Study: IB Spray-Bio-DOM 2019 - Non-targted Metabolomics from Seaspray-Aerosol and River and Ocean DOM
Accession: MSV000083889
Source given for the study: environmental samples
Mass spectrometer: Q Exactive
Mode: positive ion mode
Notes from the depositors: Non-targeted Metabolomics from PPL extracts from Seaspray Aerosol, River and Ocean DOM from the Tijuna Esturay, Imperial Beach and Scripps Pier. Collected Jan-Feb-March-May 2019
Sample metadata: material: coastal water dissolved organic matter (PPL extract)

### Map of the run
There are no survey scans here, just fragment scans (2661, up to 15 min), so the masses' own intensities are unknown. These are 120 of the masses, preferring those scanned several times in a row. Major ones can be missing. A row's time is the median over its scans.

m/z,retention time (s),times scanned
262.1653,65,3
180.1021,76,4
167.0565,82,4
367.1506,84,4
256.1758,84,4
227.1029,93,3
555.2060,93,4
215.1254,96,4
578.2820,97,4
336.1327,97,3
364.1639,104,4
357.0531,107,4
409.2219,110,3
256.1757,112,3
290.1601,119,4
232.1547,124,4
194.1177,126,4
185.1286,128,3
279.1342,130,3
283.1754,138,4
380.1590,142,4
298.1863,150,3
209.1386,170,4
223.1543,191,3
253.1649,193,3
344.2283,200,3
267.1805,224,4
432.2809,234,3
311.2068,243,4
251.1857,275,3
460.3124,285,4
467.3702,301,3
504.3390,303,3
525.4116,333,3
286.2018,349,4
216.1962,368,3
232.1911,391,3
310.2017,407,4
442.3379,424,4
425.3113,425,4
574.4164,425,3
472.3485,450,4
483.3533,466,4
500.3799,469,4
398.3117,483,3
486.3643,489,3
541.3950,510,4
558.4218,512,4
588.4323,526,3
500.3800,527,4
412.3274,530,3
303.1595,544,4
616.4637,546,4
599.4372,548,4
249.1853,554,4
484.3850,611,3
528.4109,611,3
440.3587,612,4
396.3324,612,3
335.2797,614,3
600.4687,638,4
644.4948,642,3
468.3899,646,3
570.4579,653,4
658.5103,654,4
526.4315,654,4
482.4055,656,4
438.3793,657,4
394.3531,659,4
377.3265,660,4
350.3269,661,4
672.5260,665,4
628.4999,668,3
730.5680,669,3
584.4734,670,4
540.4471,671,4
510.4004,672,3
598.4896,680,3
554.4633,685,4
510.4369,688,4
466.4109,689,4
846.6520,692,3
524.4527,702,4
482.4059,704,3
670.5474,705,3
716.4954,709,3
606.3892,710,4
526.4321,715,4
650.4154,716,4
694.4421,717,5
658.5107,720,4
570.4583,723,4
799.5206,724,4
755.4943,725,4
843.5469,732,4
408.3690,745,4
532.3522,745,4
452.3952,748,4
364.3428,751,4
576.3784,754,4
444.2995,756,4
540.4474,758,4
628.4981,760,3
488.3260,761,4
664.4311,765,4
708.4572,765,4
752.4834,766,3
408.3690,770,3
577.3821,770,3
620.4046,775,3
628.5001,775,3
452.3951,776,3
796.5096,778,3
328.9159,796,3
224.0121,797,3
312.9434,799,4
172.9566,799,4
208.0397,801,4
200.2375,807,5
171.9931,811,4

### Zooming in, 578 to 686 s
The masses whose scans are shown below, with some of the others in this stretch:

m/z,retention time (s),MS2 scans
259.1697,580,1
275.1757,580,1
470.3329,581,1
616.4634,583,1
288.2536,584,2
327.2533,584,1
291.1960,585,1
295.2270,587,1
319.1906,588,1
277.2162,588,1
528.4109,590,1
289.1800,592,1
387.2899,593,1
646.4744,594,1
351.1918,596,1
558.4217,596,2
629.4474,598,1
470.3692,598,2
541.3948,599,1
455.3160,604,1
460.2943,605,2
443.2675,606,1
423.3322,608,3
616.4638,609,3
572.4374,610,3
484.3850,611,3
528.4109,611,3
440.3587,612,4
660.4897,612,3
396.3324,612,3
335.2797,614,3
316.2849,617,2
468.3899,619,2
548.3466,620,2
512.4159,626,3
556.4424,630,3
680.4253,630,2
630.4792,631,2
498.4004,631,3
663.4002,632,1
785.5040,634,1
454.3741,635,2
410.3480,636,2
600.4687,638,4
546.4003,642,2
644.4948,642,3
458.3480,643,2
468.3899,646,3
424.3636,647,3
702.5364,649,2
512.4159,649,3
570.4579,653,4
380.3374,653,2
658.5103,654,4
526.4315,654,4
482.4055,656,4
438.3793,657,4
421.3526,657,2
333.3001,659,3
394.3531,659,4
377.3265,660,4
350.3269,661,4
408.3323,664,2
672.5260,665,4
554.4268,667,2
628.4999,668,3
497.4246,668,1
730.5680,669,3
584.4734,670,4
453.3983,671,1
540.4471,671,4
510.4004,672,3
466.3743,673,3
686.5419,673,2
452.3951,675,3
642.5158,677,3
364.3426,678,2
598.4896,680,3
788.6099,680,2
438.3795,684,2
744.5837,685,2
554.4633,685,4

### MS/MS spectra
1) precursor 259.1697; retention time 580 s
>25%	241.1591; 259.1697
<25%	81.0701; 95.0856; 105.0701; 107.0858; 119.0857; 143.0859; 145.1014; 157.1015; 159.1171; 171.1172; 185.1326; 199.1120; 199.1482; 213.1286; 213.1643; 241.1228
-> Ion formula C17H23O2+; adduct and structure open.
Fragment ions:
259.1697 C17H23O2+ precursor
241.1591 C17H21O+
213.1643 C16H21+
213.1286 C15H17O+
199.1482 C15H19+
199.1120 C14H15O+
185.1326 C14H17+
171.1172 C13H15+
159.1171 C12H15+
157.1015 C12H13+
145.1014 C11H13+
143.0859 C11H11+
119.0857 C9H11+
107.0858 C8H11+
105.0701 C8H9+
95.0856 C7H11+
81.0701 C6H9+

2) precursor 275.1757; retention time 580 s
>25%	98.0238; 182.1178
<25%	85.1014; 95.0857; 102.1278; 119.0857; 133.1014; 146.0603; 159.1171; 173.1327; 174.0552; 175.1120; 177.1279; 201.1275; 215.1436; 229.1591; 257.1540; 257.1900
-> C16H23N2O2+; most likely C16H22N2O2 as [M+H]+. No structure assigned.
Fragment ions:
201.1275 C14H17O+
182.1178 C10H16NO2+
174.0552 C10H8NO2+
159.1171 C12H15+
102.1278 C6H16N+
98.0238 C4H4NO2+
85.1014 C6H13+

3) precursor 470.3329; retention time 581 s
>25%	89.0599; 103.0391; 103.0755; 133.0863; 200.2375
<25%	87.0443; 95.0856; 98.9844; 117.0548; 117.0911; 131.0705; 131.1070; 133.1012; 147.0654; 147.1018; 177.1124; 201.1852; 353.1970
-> Ion formula C22H48NO9+; adduct and structure open.
Fragment ions:
201.1852 C12H25O2+
200.2375 C13H30N+
177.1124 C8H17O4+
147.1018 C7H15O3+
147.0654 C6H11O4+
131.1070 C7H15O2+
131.0705 C6H11O3+
117.0911 C6H13O2+
117.0548 C5H9O3+
103.0755 C5H11O2+
103.0391 C4H7O3+
95.0856 C7H11+
89.0599 C4H9O2+
87.0443 C4H7O2+

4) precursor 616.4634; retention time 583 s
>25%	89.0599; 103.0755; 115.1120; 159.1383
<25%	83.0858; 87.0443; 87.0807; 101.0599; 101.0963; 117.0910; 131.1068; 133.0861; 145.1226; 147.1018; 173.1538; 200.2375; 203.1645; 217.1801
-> C30H66NO11+; most likely C30H62O11 as [M+NH4]+. No structure assigned.
Fragment ions:
217.1801 C12H25O3+
203.1645 C11H23O3+
200.2375 C13H30N+
173.1538 C10H21O2+
159.1383 C9H19O2+
147.1018 C7H15O3+
145.1226 C8H17O2+
131.1068 C7H15O2+
117.0910 C6H13O2+
115.1120 C7H15O+
103.0755 C5H11O2+
101.0963 C6H13O+
101.0599 C5H9O2+
89.0599 C4H9O2+
87.0807 C5H11O+
87.0443 C4H7O2+
83.0858 C6H11+

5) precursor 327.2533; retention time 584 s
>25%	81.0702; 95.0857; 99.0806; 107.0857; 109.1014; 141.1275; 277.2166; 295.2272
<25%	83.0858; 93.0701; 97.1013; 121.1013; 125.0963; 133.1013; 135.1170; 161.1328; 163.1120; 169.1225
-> C19H35O4+; most likely C19H34O4 as [M+H]+. No structure assigned.
Structure candidates for C19H34O4 [M+H]+, most likely first:
CCCCCC(=O)CCCC(=O)CCCCCCCC(=O)OC (in silico), p=12%
something else, p=88%
Fragment ions:
295.2272 C18H31O3+
277.2166 C18H29O2+
169.1225 C10H17O2+
163.1120 C11H15O+
161.1328 C12H17+
141.1275 C9H17O+
135.1170 C10H15+
125.0963 C8H13O+
121.1013 C9H13+
109.1014 C8H13+
107.0857 C8H11+
99.0806 C6H11O+
97.1013 C7H13+
95.0857 C7H11+
93.0701 C7H9+
83.0858 C6H11+
81.0702 C6H9+

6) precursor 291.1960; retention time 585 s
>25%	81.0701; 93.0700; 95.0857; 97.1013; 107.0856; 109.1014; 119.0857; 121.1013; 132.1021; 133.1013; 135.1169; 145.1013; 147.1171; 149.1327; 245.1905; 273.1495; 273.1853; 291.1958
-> Ion formula C18H27O3+; adduct and structure open.
Fragment ions:
291.1958 C18H27O3+ precursor
273.1853 C18H25O2+
245.1905 C17H25O+
149.1327 C11H17+
147.1171 C11H15+
145.1013 C11H13+
135.1169 C10H15+
121.1013 C9H13+
119.0857 C9H11+
109.1014 C8H13+
107.0856 C8H11+
97.1013 C7H13+
95.0857 C7H11+
93.0700 C7H9+
81.0701 C6H9+

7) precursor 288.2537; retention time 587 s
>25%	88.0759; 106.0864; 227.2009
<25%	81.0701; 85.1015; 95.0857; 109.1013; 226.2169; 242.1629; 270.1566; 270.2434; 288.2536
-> Neutral formula C16H33NO3 ([M+H]+); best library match Lauryl diethanolamide, SMILES CCCCCCCCCCCC(=O)N(CCO)CCO. Chain, branch and double-bond positions are not determined.
Fragment ions:
288.2536 C16H34NO3+ precursor
270.2434 C16H32NO2+
227.2009 C14H27O2+
109.1013 C8H13+
106.0864 C4H12NO2+
95.0857 C7H11+
88.0759 C4H10NO+
85.1015 C6H13+
81.0701 C6H9+

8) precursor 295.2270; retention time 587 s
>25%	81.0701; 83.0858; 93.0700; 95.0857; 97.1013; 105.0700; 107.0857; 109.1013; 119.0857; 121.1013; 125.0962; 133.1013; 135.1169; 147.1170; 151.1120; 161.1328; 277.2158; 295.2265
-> Ion formula C18H31O3+; adduct and structure open.
Fragment ions:
295.2265 C18H31O3+ precursor
277.2158 C18H29O2+
161.1328 C12H17+
151.1120 C10H15O+
147.1170 C11H15+
135.1169 C10H15+
125.0962 C8H13O+
121.1013 C9H13+
119.0857 C9H11+
109.1013 C8H13+
107.0857 C8H11+
105.0700 C8H9+
97.1013 C7H13+
95.0857 C7H11+
93.0700 C7H9+
83.0858 C6H11+
81.0701 C6H9+

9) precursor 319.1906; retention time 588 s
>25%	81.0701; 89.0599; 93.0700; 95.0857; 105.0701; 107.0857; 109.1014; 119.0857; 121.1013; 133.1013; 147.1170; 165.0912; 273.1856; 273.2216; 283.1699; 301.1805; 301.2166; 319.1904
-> Ion formula C19H27O4+; adduct and structure open.
Fragment ions:
319.1904 C19H27O4+ precursor
301.1805 C19H25O3+
283.1699 C19H23O2+
273.1856 C18H25O2+
165.0912 C10H13O2+
147.1170 C11H15+
121.1013 C9H13+
119.0857 C9H11+
109.1014 C8H13+
107.0857 C8H11+
105.0701 C8H9+
95.0857 C7H11+
93.0700 C7H9+
81.0701 C6H9+

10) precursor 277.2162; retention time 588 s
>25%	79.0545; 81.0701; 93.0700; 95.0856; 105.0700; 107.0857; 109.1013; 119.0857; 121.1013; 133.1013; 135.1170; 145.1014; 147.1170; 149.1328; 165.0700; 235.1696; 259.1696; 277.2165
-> Ion formula C18H29O2+; adduct and structure open. This scan alone may not settle the call.
Fragment ions:
277.2165 C18H29O2+ precursor
235.1696 C15H23O2+
149.1328 C11H17+
147.1170 C11H15+
145.1014 C11H13+
135.1170 C10H15+
121.1013 C9H13+
119.0857 C9H11+
109.1013 C8H13+
107.0857 C8H11+
105.0700 C8H9+
95.0856 C7H11+
93.0700 C7H9+
81.0701 C6H9+
79.0545 C6H7+

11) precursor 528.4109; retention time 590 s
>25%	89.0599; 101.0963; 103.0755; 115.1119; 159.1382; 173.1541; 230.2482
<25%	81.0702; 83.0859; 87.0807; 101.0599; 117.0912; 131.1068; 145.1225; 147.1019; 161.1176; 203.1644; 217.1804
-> Ion formula C26H58NO9+; adduct and structure open.
Fragment ions:
230.2482 C14H32NO+
217.1804 C12H25O3+
203.1644 C11H23O3+
173.1541 C10H21O2+
161.1176 C8H17O3+
159.1382 C9H19O2+
147.1019 C7H15O3+
145.1225 C8H17O2+
131.1068 C7H15O2+
117.0912 C6H13O2+
115.1119 C7H15O+
103.0755 C5H11O2+
101.0963 C6H13O+
101.0599 C5H9O2+
89.0599 C4H9O2+
87.0807 C5H11O+
83.0859 C6H11+
81.0702 C6H9+

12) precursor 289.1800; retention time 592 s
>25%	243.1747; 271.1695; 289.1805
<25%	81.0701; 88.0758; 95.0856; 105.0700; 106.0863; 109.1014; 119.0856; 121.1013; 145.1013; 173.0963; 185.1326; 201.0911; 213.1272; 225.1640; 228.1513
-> C18H25O3+; most likely C18H24O3 as [M+H]+. No structure assigned.
Fragment ions:
289.1805 C18H25O3+ precursor
271.1695 C18H23O2+
243.1747 C17H23O+
201.0911 C13H13O2+

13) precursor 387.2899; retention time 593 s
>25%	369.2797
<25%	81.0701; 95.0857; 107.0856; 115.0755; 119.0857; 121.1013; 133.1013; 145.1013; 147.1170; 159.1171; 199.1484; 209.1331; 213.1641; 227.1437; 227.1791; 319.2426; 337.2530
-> Ion formula C25H39O3+; adduct and structure open.
Fragment ions:
369.2797 C25H37O2+
337.2530 C24H33O+
319.2426 C24H31+
227.1791 C17H23+
227.1437 C16H19O+
213.1641 C16H21+
209.1331 C16H17+
199.1484 C15H19+
159.1171 C12H15+
147.1170 C11H15+
145.1013 C11H13+
121.1013 C9H13+
119.0857 C9H11+
115.0755 C6H11O2+
107.0856 C8H11+
95.0857 C7H11+
81.0701 C6H9+

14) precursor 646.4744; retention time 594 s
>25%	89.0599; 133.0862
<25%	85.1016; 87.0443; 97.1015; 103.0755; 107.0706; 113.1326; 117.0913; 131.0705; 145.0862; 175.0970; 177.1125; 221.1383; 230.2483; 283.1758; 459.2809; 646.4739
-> Tentatively CCCCCCCCCOCCOCCOCCOCCOCCOCCOCCOCCOCCOCCOCCO (C31H64O12, [M+NH4]+).
Structure candidates for C31H64O12 [M+NH4]+, most likely first:
CCCCCCCCCOCCOCCOCCOCCOCCOCCOCCOCCOCCOCCOCCO, p=66%
something else, p=34%
Fragment ions:
646.4739 C31H68NO12+ precursor
459.2809 C20H43O11+
230.2483 C14H32NO+
177.1125 C8H17O4+
131.0705 C6H11O3+
117.0913 C6H13O2+
113.1326 C8H17+
103.0755 C5H11O2+
89.0599 C4H9O2+
87.0443 C4H7O2+

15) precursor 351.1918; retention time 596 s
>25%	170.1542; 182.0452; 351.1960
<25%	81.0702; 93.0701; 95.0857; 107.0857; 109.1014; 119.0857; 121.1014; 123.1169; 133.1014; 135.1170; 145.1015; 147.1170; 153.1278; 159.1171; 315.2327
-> C18H27N2O5+; most likely C18H26N2O5 as [M+H]+. No structure assigned.
Structure candidates for C18H26N2O5 [M+H]+, most likely first:
COc1cc(CNC(=O)CCCCC=CC(C)C)cc([N+](=O)[O-])c1O (in silico), p=10%
something else, p=90%
Fragment ions:
351.1960 C18H27N2O5+ precursor
182.0452 C8H8NO4+
170.1542 C10H20NO+
159.1171 C12H15+
153.1278 C10H17O+
147.1170 C11H15+
145.1015 C11H13+
135.1170 C10H15+
123.1169 C9H15+
121.1014 C9H13+
119.0857 C9H11+
109.1014 C8H13+
107.0857 C8H11+
95.0857 C7H11+
93.0701 C7H9+
81.0702 C6H9+

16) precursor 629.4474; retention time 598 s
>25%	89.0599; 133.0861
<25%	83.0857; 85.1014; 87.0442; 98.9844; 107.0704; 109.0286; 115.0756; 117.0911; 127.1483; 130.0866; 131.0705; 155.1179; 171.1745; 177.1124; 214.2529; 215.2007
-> Comes out with scan 14, and the two masses fit one molecule, C31H64O12, as [M+NH4]+ there and [M+H]+ here. Tentatively CCCCCCCCCOCCOCCOCCOCCOCCOCCOCCOCCOCCOCCOCCO or a related isomer (C31H64O12, [M+H]+).
Structure candidates for C31H64O12 [M+H]+, most likely first:
CCCCCCCCCOCCOCCOCCOCCOCCOCCOCCOCCOCCOCCOCCO, p=38%
something else, p=62%
Fragment ions:
177.1124 C8H17O4+
117.0911 C6H13O2+
89.0599 C4H9O2+
87.0442 C4H7O2+
85.1014 C6H13+

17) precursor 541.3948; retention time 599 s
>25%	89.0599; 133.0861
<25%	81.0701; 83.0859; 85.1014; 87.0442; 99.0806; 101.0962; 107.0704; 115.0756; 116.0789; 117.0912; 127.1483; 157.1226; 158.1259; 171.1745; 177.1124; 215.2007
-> Tentatively CCCCCCCCCOCCOCCOCCOCCOCCOCCOCCOCCOCCO or a related isomer (C27H56O10, [M+H]+). Class: Organooxygen compounds.
Structure candidates for C27H56O10 [M+H]+, most likely first:
CCCCCCCCCOCCOCCOCCOCCOCCOCCOCCOCCOCCO, p=41%
something else, p=59%
Fragment ions:
177.1124 C8H17O4+
157.1226 C9H17O2+
117.0912 C6H13O2+
115.0756 C6H11O2+
99.0806 C6H11O+
89.0599 C4H9O2+
87.0442 C4H7O2+
85.1014 C6H13+

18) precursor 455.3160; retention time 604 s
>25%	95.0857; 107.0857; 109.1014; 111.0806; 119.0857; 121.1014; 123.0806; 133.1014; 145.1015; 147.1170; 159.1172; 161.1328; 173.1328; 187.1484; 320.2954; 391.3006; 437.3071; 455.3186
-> C29H43O4+; most likely C29H42O4 as [M+H]+. No structure assigned.
Fragment ions:
455.3186 C29H43O4+ precursor
391.3006 C28H39O+
187.1484 C14H19+
173.1328 C13H17+
161.1328 C12H17+
159.1172 C12H15+
147.1170 C11H15+
145.1015 C11H13+
123.0806 C8H11O+
121.1014 C9H13+
119.0857 C9H11+
111.0806 C7H11O+
109.1014 C8H13+
107.0857 C8H11+
95.0857 C7H11+

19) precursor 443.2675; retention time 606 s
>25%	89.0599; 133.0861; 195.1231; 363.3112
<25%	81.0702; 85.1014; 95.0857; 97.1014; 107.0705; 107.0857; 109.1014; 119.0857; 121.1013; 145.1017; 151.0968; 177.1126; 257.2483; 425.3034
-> Ion formula probably C20H43O8S+.
Structure candidates for C20H42O8S [M+H]+, most likely first:
CCCCCCCCCCCCOCCOCCOCCOCCOS(=O)(=O)O, p=38%
something else, p=62%
Fragment ions:
363.3112 C20H43O5+
195.1231 C8H19O5+
177.1126 C8H17O4+
151.0968 C6H15O4+
109.1014 C8H13+
107.0705 C4H11O3+
95.0857 C7H11+
89.0599 C4H9O2+
85.1014 C6H13+
81.0702 C6H9+

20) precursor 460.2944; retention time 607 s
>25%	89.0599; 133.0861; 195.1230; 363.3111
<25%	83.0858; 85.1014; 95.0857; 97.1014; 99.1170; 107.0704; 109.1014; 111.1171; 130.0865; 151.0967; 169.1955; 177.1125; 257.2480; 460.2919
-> Likely CCCCCCCCCCCCOCCOCCOCCOCCOS(=O)(=O)O or a close isomer (C20H42O8S, [M+NH4]+). Class: Organic sulfuric acids and derivatives.
Fragment ions:
460.2919 C20H46NO8S+ precursor
363.3111 C20H43O5+
257.2480 C16H33O2+
195.1230 C8H19O5+
177.1125 C8H17O4+
151.0967 C6H15O4+
107.0704 C4H11O3+
89.0599 C4H9O2+
85.1014 C6H13+

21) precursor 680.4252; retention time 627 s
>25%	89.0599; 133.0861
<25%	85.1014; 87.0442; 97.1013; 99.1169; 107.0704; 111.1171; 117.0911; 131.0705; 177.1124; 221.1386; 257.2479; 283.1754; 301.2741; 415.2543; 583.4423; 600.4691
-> Tentatively CCCCCCCCCCCCOCCOCCOCCOCCOCCOCCOCCOCCOCCOS(=O)(=O)O or a related isomer (C30H62O13S, [M+NH4]+). Class: Organic sulfuric acids and derivatives.
Fragment ions:
583.4423 C30H63O10+
415.2543 C18H39O10+
301.2741 C18H37O3+
257.2479 C16H33O2+
177.1124 C8H17O4+
117.0911 C6H13O2+
97.1013 C7H13+
89.0599 C4H9O2+
87.0442 C4H7O2+
85.1014 C6H13+

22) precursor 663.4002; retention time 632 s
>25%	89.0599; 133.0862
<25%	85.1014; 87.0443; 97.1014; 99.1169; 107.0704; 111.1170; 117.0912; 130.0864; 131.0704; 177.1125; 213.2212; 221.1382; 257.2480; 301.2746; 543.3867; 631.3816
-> Appears at about the same time as scan 21, and together they fit one molecule, C30H62O13S, as [M+NH4]+ there and [M+H]+ here. The ion is then C30H63O13S+.
Fragment ions:
257.2480 C16H33O2+
177.1125 C8H17O4+
117.0912 C6H13O2+
89.0599 C4H9O2+
87.0443 C4H7O2+
85.1014 C6H13+

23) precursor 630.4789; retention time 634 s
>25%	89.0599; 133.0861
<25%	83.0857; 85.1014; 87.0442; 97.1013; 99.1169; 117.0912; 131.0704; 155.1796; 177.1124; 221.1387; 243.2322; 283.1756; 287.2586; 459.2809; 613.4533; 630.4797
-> Tentatively CCCCCCCCCCCOCCOCCOCCOCCOCCOCCOCCOCCOCCOCCO or a related isomer (C31H64O11, [M+NH4]+).
Fragment ions:
630.4797 C31H68NO11+ precursor
613.4533 C31H65O11+
243.2322 C15H31O2+
177.1124 C8H17O4+
155.1796 C11H23+
117.0912 C6H13O2+
89.0599 C4H9O2+
87.0442 C4H7O2+
85.1014 C6H13+

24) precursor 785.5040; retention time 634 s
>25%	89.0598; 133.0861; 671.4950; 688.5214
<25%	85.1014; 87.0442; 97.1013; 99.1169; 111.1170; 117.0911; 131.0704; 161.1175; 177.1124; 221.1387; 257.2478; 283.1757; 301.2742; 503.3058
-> Ion formula probably C34H77N2O15S+. Another ion of the same compound would help confirm this.
Fragment ions:
301.2742 C18H37O3+
257.2478 C16H33O2+
177.1124 C8H17O4+
117.0911 C6H13O2+
89.0598 C4H9O2+
87.0442 C4H7O2+
85.1014 C6H13+

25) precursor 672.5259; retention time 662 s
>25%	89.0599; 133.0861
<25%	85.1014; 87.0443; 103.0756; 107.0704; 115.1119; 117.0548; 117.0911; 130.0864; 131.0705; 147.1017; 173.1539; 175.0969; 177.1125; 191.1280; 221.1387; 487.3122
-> C34H74NO11+; most likely C34H70O11 as [M+NH4]+. No structure assigned. Class: Organooxygen compounds.
Structure candidates for C34H70O11 [M+NH4]+, most likely first:
CCCCCCCCCCCCCCOCCOCCOCCOCCOCCOCCOCCOCCOCCOCCO, p=28%
CCCCCCCCCCCCC(C)OCCOCCOCCOCCOCCOCCOCCOCCOCCOCCO (in silico), p=5%
something else, p=67%
Fragment ions:
177.1125 C8H17O4+
173.1539 C10H21O2+
131.0705 C6H11O3+
117.0911 C6H13O2+
117.0548 C5H9O3+
115.1119 C7H15O+
89.0599 C4H9O2+
87.0443 C4H7O2+
85.1014 C6H13+

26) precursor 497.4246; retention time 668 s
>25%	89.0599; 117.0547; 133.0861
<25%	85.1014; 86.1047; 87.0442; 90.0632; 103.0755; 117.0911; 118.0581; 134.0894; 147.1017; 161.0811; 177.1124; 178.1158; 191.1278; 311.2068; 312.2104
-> C26H58NO7+; most likely C26H54O7 as [M+NH4]+. No structure assigned. The selected precursor is its M+1 isotope peak.

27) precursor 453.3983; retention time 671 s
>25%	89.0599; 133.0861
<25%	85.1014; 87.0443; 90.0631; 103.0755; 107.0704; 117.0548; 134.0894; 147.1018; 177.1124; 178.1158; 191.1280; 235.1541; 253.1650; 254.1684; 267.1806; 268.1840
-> C24H54NO6+; most likely C24H50O6 as [M+NH4]+. No structure assigned. The selected precursor is its M+1 isotope peak.

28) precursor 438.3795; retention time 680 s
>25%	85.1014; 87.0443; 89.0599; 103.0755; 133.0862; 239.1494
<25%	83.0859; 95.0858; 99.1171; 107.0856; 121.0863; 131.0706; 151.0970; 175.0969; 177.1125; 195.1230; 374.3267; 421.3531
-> C23H52NO6+; most likely C23H48O6 as [M+NH4]+. No structure assigned.
Structure candidates for C23H48O6 [M+NH4]+, most likely first:
2-[2-[2-[2-(2-tridecoxyethoxy)ethoxy]ethoxy]ethoxy]ethanol, CCCCCCCCCCCCCOCCOCCOCCOCCOCCO, p=38%
something else, p=62%
Fragment ions:
421.3531 C23H49O6+
374.3267 C21H44NO4+
239.1494 C10H23O6+
195.1230 C8H19O5+
175.0969 C8H15O4+
151.0970 C6H15O4+
131.0706 C6H11O3+
121.0863 C5H13O3+
107.0856 C8H11+
103.0755 C5H11O2+
99.1171 C7H15+
95.0858 C7H11+
87.0443 C4H7O2+
85.1014 C6H13+
83.0859 C6H11+

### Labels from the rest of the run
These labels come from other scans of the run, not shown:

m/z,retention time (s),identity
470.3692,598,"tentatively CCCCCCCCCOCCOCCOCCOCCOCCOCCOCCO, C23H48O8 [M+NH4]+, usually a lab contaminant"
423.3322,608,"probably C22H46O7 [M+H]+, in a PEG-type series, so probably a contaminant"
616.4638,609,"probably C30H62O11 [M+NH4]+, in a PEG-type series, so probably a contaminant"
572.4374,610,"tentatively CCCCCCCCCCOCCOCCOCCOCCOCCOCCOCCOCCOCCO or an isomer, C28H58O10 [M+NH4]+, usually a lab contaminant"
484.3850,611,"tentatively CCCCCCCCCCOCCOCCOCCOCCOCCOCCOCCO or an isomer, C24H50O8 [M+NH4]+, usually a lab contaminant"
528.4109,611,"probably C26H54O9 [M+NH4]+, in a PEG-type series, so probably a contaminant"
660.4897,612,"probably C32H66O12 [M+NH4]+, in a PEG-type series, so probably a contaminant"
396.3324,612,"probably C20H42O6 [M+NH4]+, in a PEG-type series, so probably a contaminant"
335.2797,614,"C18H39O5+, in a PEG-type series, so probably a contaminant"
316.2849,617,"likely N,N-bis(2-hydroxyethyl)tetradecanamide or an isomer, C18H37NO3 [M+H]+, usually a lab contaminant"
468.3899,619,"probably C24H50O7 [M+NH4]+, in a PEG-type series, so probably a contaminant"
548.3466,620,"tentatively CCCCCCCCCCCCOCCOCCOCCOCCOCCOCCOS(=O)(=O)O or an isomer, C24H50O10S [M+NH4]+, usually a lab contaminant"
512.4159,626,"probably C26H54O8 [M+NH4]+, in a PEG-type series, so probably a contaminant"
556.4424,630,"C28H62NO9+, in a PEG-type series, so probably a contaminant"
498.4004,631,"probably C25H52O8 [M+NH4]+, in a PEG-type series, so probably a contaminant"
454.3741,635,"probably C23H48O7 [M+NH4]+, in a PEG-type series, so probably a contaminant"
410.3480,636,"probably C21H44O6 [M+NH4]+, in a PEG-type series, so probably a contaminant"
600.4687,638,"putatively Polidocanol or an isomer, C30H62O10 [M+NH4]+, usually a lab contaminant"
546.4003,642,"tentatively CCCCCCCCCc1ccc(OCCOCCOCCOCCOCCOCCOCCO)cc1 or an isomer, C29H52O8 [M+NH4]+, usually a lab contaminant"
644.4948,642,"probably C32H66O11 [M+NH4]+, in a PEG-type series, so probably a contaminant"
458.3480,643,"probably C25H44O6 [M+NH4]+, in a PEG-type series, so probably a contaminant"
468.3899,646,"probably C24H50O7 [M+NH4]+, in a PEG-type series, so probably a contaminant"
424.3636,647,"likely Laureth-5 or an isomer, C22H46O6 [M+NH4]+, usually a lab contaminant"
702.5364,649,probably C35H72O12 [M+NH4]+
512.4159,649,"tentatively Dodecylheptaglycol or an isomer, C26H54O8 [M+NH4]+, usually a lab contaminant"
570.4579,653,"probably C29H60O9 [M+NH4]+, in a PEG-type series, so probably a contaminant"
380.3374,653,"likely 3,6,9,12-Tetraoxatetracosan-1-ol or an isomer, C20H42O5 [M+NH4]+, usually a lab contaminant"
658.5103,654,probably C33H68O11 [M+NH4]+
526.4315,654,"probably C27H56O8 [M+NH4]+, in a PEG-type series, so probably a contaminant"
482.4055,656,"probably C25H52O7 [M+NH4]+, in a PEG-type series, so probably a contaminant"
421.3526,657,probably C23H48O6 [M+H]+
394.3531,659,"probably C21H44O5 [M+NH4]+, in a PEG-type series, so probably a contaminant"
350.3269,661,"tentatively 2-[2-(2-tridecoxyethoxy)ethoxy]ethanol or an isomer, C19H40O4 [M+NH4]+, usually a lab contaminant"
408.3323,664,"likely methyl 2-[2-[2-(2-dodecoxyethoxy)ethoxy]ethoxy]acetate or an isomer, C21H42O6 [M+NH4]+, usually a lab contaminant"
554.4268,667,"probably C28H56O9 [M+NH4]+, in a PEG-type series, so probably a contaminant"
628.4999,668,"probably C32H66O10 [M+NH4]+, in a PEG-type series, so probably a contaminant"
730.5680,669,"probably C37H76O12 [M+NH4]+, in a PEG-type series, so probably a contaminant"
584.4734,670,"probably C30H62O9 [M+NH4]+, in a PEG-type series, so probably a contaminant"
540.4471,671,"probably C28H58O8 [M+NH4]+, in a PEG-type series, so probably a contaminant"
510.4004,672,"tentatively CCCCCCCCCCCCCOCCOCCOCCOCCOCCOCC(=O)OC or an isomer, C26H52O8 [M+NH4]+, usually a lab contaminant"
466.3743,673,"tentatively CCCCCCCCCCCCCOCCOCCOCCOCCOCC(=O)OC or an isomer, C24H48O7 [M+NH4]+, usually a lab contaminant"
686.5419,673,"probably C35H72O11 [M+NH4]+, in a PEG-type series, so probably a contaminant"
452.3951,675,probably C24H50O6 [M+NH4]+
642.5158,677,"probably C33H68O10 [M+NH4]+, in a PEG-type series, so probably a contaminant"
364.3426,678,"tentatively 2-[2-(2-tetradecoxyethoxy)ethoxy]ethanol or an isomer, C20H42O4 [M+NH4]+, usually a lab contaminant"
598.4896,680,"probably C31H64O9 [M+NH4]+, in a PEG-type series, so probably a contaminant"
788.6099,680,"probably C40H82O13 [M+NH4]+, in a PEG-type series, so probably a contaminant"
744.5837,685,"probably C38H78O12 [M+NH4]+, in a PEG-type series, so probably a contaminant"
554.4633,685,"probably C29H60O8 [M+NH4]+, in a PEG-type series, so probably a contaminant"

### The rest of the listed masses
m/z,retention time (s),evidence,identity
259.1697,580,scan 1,C17H23O2+
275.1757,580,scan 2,probably C16H22N2O2 [M+H]+
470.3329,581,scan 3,C22H48NO9+
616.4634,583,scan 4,"probably C30H62O11 [M+NH4]+, in a PEG-type series, so probably a contaminant"
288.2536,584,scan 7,"putatively Lauryl diethanolamide or an isomer, C16H33NO3 [M+H]+, usually a lab contaminant"
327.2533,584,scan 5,probably C19H34O4 [M+H]+
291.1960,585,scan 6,C18H27O3+
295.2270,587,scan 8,C18H31O3+
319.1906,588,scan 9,C19H27O4+
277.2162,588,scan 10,probably C18H29O2+
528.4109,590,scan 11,"C26H58NO9+, in a PEG-type series, so probably a contaminant"
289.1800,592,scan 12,probably C18H24O3 [M+H]+
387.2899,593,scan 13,C25H39O3+
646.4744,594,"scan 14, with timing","probably [M+NH4]+ of the molecule that gives 629.4474 (tentatively CCCCCCCCCOCCOCCOCCOCCOCCOCCOCCOCCOCCOCCOCCO or an isomer), usually a lab contaminant"
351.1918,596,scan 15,probably C18H26N2O5 [M+H]+
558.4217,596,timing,"probably [M+NH4]+ of the molecule that gives 541.3948 (tentatively CCCCCCCCCOCCOCCOCCOCCOCCOCCOCCOCCOCCO or an isomer), usually a lab contaminant"
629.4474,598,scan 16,"tentatively CCCCCCCCCOCCOCCOCCOCCOCCOCCOCCOCCOCCOCCOCCO or an isomer, C31H64O12 [M+H]+, usually a lab contaminant"
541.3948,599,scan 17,"tentatively CCCCCCCCCOCCOCCOCCOCCOCCOCCOCCOCCOCCO or an isomer, C27H56O10 [M+H]+, usually a lab contaminant"
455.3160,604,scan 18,probably C29H42O4 [M+H]+
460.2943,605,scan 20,"likely CCCCCCCCCCCCOCCOCCOCCOCCOS(=O)(=O)O or an isomer, C20H42O8S [M+NH4]+, usually a lab contaminant"
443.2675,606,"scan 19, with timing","probably [M+H]+ of the molecule that gives 460.2943 (likely CCCCCCCCCCCCOCCOCCOCCOCCOS(=O)(=O)O or an isomer), usually a lab contaminant"
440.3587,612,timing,"probably [M+NH4]+ of the molecule that gives 423.3322 (C22H46O7), in a PEG-type series, so probably a contaminant"
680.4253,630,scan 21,"tentatively CCCCCCCCCCCCOCCOCCOCCOCCOCCOCCOCCOCCOCCOS(=O)(=O)O or an isomer, C30H62O13S [M+NH4]+, usually a lab contaminant"
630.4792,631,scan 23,"tentatively CCCCCCCCCCCOCCOCCOCCOCCOCCOCCOCCOCCOCCOCCO or an isomer, C31H64O11 [M+NH4]+, usually a lab contaminant"
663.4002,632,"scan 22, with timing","probably [M+H]+ of the molecule that gives 680.4253 (C30H62O13S), usually a lab contaminant"
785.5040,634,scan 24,tentatively C34H77N2O15S+
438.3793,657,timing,probably [M+NH4]+ of the molecule that gives 421.3526 (C23H48O6)
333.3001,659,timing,"probably [M+H]+ of the molecule that gives 350.3269 (tentatively 2-[2-(2-tridecoxyethoxy)ethoxy]ethanol or an isomer), usually a lab contaminant"
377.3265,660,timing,"probably [M+H]+ of the molecule that gives 394.3531 (C21H44O5), in a PEG-type series, so probably a contaminant"
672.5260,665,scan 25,"probably C34H70O11 [M+NH4]+, in a PEG-type series, so probably a contaminant"
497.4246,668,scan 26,perhaps an isotope peak of C26H58NO7+
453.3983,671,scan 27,perhaps an isotope peak of C24H54NO6+
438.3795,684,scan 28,"probably C23H48O6 [M+NH4]+, in a PEG-type series, so probably a contaminant"

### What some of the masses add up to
- At 598 s, 2 masses probably come from one molecule, tentatively CCCCCCCCCOCCOCCOCCOCCOCCOCCOCCOCCOCCOCCOCCO or an isomer (C31H64O12), usually a lab contaminant: 629.4474 [M+H]+ and 646.4744 [M+NH4]+.
- At 599 s, 2 masses probably come from one molecule, tentatively CCCCCCCCCOCCOCCOCCOCCOCCOCCOCCOCCOCCO or an isomer (C27H56O10), usually a lab contaminant: 541.3948 [M+H]+ and 558.4217 [M+NH4]+.
- At 605 s, 2 masses probably come from one molecule, likely CCCCCCCCCCCCOCCOCCOCCOCCOS(=O)(=O)O or an isomer (C20H42O8S), usually a lab contaminant: 460.2943 [M+NH4]+ and 443.2675 [M+H]+.
- At 608 s, 2 masses probably come from one molecule, C22H46O7, in a PEG-type series, so probably a contaminant: 423.3322 [M+H]+ and 440.3587 [M+NH4]+.
- At 630 s, 2 masses probably come from one molecule, tentatively CCCCCCCCCCCCOCCOCCOCCOCCOCCOCCOCCOCCOCCOS(=O)(=O)O or an isomer (C30H62O13S), usually a lab contaminant: 680.4253 [M+NH4]+ and 663.4002 [M+H]+.
- At 657 s, 2 masses probably come from one molecule, C23H48O6: 421.3526 [M+H]+ and 438.3793 [M+NH4]+.
- At 659 s, 2 masses probably come from one molecule, C21H44O5, in a PEG-type series, so probably a contaminant: 394.3531 [M+NH4]+ and 377.3265 [M+H]+.
- At 661 s, 2 masses probably come from one molecule, tentatively 2-[2-(2-tridecoxyethoxy)ethoxy]ethanol or an isomer (C19H40O4), usually a lab contaminant: 350.3269 [M+NH4]+ and 333.3001 [M+H]+.